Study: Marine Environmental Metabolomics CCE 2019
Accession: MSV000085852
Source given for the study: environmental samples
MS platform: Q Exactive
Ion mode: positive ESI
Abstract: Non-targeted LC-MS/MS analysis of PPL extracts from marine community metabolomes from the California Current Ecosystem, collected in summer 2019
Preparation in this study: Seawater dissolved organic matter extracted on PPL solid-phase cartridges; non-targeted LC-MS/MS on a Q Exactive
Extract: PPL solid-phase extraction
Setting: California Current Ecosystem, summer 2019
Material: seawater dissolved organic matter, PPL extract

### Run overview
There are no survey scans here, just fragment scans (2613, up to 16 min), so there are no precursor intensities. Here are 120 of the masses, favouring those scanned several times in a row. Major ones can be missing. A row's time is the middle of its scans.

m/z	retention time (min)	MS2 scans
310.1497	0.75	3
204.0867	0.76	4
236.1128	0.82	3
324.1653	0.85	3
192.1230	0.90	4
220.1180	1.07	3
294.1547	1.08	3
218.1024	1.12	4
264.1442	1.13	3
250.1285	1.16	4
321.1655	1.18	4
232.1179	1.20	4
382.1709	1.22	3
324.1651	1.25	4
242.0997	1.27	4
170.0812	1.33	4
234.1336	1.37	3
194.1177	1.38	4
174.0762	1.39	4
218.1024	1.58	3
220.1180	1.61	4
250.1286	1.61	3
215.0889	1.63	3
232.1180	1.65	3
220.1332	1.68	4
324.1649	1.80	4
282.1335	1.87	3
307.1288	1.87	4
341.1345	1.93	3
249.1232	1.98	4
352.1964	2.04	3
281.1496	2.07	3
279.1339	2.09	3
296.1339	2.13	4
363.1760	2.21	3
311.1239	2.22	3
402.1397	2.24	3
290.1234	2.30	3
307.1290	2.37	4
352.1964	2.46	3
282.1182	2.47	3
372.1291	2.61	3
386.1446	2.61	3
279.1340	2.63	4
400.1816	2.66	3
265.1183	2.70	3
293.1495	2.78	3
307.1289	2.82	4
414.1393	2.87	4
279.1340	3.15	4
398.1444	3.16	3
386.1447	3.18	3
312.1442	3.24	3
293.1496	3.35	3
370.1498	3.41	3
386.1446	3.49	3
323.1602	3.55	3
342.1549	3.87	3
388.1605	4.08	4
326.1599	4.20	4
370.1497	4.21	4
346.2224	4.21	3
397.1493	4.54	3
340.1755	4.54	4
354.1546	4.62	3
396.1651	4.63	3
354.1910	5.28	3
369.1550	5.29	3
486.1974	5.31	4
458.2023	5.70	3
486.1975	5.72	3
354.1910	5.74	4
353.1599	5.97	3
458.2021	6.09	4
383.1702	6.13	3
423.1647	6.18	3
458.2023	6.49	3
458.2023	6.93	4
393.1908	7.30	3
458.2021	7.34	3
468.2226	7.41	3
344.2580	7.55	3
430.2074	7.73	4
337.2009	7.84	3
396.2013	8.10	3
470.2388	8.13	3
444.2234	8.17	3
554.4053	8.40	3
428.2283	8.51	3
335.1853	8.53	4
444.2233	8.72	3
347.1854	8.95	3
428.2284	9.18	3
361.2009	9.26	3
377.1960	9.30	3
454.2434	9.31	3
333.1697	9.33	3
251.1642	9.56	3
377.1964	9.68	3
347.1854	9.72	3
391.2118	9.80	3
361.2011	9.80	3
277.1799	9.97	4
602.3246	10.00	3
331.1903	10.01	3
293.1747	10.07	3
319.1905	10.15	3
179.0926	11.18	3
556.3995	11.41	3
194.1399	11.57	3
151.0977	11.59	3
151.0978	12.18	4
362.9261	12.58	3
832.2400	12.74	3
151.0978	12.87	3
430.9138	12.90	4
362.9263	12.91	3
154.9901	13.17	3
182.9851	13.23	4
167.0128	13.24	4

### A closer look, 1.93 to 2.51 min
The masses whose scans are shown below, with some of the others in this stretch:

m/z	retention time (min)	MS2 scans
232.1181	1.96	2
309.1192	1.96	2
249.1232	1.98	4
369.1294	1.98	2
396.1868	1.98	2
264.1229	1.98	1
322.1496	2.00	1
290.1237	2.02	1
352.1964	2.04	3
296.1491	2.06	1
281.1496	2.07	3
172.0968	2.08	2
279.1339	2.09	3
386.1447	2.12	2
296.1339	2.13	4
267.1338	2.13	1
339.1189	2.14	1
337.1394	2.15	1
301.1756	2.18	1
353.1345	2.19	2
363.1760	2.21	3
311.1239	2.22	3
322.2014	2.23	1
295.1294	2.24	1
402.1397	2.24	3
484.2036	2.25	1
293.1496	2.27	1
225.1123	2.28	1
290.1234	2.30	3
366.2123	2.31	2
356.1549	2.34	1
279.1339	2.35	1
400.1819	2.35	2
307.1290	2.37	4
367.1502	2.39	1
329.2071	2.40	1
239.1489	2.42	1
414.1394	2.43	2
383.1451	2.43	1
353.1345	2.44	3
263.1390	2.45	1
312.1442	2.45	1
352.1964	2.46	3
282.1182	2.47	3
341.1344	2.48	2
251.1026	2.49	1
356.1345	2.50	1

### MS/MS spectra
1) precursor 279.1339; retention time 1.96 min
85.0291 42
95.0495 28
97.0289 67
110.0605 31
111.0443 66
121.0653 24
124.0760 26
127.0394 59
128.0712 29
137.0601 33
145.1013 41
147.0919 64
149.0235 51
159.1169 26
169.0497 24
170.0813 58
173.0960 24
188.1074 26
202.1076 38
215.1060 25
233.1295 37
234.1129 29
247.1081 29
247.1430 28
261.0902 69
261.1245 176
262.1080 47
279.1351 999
Neutral losses: NH3 to 262.1080, H2O to 261.1245, CH2O2 to 233.1295, C5H8O4 to 147.0919. Best ion formula, uncertain: C14H19N2O4+. Estimated probability 0.78.

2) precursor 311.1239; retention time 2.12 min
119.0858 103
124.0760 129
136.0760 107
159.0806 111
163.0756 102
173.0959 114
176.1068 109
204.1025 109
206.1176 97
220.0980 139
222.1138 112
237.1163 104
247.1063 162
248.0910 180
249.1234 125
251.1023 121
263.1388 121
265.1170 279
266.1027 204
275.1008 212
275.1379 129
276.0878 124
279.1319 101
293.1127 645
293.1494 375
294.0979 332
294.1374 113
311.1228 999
Neutral losses: NH3 to 294.0979, H2O + NH3 to 276.0878, CH3NO to 266.1027, C2H4O2 to 251.1023. Ion C14H19N2O6+, likely [M+H]+ of C14H18N2O6; structure open. Estimated probability 0.75.

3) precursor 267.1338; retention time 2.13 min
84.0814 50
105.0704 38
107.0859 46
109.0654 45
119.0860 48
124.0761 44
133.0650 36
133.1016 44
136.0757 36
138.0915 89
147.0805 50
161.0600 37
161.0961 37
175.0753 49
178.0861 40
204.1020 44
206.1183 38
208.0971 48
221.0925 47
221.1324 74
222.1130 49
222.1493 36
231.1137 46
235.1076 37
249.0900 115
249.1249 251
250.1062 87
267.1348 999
Neutral losses: H2O to 249.1249, CH3NO to 222.1130, C2H6O to 221.0925, C5H7NO3 to 138.0915. Best ion formula, uncertain: C13H19N2O4+. Estimated probability 0.85.

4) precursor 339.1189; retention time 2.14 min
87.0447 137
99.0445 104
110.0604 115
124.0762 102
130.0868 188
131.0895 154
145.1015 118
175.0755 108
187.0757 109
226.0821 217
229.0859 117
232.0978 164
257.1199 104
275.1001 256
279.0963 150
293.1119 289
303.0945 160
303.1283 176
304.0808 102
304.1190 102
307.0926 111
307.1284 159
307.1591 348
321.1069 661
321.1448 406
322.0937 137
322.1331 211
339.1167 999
Neutral losses: NH3 to 322.0937, CH4O to 307.0926. Best ion formula, uncertain: C15H19N2O7+.

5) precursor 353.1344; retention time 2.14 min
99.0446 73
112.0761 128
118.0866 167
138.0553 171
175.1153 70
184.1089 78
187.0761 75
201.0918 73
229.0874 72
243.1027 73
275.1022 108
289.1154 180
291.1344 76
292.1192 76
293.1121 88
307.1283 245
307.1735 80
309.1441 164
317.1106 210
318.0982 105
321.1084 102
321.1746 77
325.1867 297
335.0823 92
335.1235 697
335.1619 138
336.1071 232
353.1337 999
Neutral losses: H2O to 335.1235, CH4O to 321.1084, H2O + NH3 to 318.0982, CO2 to 309.1441. Best ion formula, uncertain: C16H21N2O7+. Estimated probability 0.85.

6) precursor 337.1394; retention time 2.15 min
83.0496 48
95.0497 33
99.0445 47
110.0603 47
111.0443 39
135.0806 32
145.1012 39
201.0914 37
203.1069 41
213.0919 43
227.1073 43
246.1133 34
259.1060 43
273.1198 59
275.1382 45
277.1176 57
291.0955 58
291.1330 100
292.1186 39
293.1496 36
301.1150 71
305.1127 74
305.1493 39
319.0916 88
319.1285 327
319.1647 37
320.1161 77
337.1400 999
Neutral losses: H2O to 319.1285, CH4O to 305.1127, CO2 to 293.1496, CH3NO to 292.1186. Ion C16H21N2O6+, likely [M+H]+ of C16H20N2O6; structure open.

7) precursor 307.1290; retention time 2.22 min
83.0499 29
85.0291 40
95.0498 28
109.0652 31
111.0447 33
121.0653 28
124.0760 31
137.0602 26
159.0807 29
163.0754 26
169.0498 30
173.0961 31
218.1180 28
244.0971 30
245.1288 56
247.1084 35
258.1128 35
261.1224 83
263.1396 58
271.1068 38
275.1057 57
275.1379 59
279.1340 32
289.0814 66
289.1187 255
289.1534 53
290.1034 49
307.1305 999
Neutral losses: NH3 to 290.1034, H2O to 289.1187, CO2 to 263.1396, C2H4O2 to 247.1084. Ion formula C15H19N2O5+; adduct and structure open. A better scan would help confirm this. Estimated probability 0.97.

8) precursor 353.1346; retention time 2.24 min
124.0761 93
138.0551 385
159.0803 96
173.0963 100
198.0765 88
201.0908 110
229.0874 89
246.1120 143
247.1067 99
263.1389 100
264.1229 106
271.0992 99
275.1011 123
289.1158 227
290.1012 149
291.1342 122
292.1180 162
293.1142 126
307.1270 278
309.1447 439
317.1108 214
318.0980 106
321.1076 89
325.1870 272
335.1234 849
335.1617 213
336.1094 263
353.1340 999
Neutral losses: NH3 to 336.1094, H2O + NH3 to 318.0980, CO2 to 309.1447, C2H4O2 to 293.1142. Ion formula C16H21N2O7+; adduct and structure open. Estimated probability 0.99.

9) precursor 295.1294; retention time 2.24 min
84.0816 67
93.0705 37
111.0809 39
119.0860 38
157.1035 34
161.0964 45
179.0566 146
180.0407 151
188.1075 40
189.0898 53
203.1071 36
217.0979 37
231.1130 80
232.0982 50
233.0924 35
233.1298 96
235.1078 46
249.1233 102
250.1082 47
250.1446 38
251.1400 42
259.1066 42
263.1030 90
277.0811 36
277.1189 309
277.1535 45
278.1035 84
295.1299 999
Neutral losses: NH3 to 278.1035, H2O to 277.1189, CH4O to 263.1030, CH2O2 + H2O to 231.1130. Best ion formula, uncertain: C14H19N2O5+. Estimated probability 0.81.

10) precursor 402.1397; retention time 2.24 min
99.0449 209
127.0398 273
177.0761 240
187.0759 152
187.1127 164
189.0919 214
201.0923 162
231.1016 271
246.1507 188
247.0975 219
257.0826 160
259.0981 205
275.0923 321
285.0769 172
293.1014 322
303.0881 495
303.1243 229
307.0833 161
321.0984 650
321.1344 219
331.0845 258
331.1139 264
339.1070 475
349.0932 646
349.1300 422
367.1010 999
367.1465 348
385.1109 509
Ion C17H24NO10+, likely [M+NH4]+ of C17H20O10; structure open.

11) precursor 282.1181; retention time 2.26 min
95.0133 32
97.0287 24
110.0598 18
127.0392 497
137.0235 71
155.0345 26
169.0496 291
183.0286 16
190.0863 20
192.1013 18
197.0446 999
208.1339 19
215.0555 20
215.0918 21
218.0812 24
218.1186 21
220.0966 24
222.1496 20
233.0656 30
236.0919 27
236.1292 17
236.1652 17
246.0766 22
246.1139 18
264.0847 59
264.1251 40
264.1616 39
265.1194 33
Ion C10H20NO8+, likely [M+NH4]+ of C10H16O8; structure open. Estimated probability 0.87.

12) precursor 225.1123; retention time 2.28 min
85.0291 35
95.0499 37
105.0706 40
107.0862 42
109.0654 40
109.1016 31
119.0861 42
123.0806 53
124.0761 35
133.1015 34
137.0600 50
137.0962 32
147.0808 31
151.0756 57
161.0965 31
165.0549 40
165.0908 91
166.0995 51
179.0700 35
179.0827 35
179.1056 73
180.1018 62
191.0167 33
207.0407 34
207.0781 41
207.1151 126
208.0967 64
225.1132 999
Neutral losses: C2H6O to 179.0700, C2H4O2 to 165.0908, CH2O2 + H2O to 161.0965. Best ion formula, uncertain: C12H17O4+. Estimated probability 0.78.

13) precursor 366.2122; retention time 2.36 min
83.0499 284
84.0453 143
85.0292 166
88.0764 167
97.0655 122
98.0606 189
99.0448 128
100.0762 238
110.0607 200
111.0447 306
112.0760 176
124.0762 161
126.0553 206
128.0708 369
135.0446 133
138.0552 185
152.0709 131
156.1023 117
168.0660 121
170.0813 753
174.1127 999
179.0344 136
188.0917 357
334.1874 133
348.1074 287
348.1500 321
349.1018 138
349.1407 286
Neutral losses: CH4O to 334.1874. Ion C16H32NO8+, likely [M+H]+ of C16H31NO8; structure open. Estimated probability 0.89.

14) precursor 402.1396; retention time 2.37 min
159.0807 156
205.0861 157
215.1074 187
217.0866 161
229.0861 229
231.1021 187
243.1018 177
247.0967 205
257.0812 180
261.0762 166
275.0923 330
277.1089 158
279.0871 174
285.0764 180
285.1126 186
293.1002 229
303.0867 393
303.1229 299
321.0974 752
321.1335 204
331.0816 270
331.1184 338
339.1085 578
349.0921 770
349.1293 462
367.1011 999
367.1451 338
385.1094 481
Ion C17H24NO10+, likely [M+NH4]+ of C17H20O10; structure open. Estimated probability 0.97.

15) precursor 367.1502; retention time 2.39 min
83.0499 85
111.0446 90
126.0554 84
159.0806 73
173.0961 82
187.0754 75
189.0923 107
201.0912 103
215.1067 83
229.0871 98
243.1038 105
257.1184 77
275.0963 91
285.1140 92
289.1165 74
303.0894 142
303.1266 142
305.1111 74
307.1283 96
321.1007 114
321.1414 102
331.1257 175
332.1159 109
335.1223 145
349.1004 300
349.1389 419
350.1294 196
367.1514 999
By mass alone: 173.0961 C12H13O+, 126.0554 C6H8NO2+, 111.0446 C6H7O2+. No confident formula. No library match.

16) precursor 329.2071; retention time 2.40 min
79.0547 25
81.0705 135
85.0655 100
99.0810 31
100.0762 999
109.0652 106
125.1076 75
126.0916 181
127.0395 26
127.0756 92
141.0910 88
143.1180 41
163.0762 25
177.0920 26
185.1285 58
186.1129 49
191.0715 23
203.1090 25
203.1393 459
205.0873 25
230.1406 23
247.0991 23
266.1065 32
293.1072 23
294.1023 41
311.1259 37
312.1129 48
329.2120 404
Best ion formula, uncertain: C16H29N2O5+. Estimated probability 0.79.

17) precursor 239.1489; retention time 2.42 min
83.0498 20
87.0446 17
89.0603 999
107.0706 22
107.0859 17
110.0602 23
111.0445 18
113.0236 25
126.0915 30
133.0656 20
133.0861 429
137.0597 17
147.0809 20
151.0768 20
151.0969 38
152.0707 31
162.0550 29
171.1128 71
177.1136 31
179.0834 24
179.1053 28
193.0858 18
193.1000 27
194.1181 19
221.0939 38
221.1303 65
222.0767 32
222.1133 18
[M+H]+ of C10H22O6; a weak lead is pentaethylene glycol, OCCOCCOCCOCCOCCO or something close to it. A better scan would help confirm this. Estimated probability 0.61.
Possible structures for C10H22O6 [M+H]+ (probability): pentaethylene glycol, OCCOCCOCCOCCOCCO, p=0.39; not listed, p=0.61

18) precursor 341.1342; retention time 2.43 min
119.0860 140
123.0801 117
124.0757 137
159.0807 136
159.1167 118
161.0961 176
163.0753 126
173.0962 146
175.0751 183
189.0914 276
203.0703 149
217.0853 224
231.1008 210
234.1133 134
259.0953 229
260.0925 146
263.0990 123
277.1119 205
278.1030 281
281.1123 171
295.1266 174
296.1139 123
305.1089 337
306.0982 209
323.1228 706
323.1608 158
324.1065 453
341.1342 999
Neutral losses: H2O + NH3 to 306.0982, CH3NO to 296.1139. Ion formula C15H21N2O7+; adduct and structure open. A better scan would help confirm this. Estimated probability 0.98.

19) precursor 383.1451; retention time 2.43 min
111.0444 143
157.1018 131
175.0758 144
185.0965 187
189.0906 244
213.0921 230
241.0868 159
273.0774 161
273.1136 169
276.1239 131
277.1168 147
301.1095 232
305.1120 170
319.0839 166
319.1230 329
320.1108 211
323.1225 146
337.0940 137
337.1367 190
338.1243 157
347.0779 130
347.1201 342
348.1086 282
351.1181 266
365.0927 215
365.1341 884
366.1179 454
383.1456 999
Neutral losses: H2O + NH3 to 348.1086, CH3NO to 338.1243. Best ion formula, uncertain: C17H23N2O8+. Estimated probability 0.66.

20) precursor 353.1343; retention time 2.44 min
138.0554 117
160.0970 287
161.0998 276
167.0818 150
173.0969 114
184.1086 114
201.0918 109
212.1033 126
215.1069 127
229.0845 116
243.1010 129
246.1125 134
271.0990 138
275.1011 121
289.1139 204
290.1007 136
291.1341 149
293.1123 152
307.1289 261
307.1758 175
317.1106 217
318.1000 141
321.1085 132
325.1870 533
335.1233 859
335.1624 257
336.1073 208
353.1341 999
Neutral losses: CH4O to 321.1085, CH2O2 to 307.1289. Best ion formula, uncertain: C16H21N2O7+.

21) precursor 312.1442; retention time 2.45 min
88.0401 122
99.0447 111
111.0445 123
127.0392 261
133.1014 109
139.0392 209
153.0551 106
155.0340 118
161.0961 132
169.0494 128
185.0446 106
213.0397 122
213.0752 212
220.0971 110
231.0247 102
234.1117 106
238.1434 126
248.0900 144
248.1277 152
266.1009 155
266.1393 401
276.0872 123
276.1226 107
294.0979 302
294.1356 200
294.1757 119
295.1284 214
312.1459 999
Neutral losses: H2O to 294.1356, CH2O2 to 266.1393, CH2O2 + H2O to 248.1277, C2H2O3 to 238.1434. Ion C15H22NO6+, likely [M+H]+ of C15H21NO6; structure open. Estimated probability 0.80.
Possible structures for C15H21NO6 [M+H]+ (probability): Domoic acid, CC(=CC=CC(C)C(=O)O)C1CNC(C(=O)O)C1CC(=O)O, p=0.11; Isodomoic acid c, C=C(CCC=C(C)C(=O)O)C1CNC(C(=O)O)C1CC(=O)O, p=0.08; Isodomoic acid B, CC(=CCC=C(C)C1CNC(C(=O)O)C1CC(=O)O)C(=O)O, p=0.04; not listed, p=0.77

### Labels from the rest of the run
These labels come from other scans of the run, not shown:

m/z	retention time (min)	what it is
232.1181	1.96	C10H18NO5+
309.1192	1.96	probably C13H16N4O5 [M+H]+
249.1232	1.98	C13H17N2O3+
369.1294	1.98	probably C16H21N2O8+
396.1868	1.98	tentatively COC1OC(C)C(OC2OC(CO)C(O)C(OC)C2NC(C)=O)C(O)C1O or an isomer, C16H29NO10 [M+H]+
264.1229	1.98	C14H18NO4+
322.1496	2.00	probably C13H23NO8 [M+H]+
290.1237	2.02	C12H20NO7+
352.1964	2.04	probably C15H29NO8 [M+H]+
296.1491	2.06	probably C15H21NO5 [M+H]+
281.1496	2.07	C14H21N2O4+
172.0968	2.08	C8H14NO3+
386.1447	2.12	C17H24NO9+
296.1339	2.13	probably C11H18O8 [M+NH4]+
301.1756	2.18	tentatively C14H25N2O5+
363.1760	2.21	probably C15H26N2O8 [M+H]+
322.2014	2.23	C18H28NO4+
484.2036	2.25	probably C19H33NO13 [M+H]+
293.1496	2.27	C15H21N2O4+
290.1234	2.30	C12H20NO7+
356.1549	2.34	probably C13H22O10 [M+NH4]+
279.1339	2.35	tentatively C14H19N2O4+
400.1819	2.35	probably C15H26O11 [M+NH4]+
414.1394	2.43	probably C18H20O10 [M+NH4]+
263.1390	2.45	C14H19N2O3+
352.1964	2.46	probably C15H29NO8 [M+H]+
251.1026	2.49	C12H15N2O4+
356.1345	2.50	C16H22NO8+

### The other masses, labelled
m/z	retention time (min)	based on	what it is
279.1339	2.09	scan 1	tentatively C14H19N2O4+
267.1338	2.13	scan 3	tentatively C13H19N2O4+
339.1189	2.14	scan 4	tentatively C15H19N2O7+
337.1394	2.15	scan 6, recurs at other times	probably C16H20N2O6 [M+H]+ (perhaps background, or a peak's tail)
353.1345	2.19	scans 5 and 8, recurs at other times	tentatively C16H21N2O7+ (perhaps background, or a peak's tail)
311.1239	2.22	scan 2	probably C14H18N2O6 [M+H]+
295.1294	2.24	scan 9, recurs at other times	tentatively C14H19N2O5+ (perhaps background, or a peak's tail)
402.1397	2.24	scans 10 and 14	probably C17H20O10 [M+NH4]+
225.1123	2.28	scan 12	tentatively C12H17O4+
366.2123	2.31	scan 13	probably C16H31NO8 [M+H]+
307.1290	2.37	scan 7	probably C15H19N2O5+
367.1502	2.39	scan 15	unlabelled
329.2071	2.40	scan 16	tentatively C16H29N2O5+
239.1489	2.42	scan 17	tentatively pentaethylene glycol or an isomer, C10H22O6 [M+H]+, usually a lab contaminant
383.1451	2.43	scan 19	tentatively C17H23N2O8+
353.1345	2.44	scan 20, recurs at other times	tentatively C16H21N2O7+ (perhaps background, or a peak's tail)
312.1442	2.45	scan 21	probably C15H21NO6 [M+H]+
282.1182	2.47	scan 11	probably C10H16O8 [M+NH4]+
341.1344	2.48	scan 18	probably C15H21N2O7+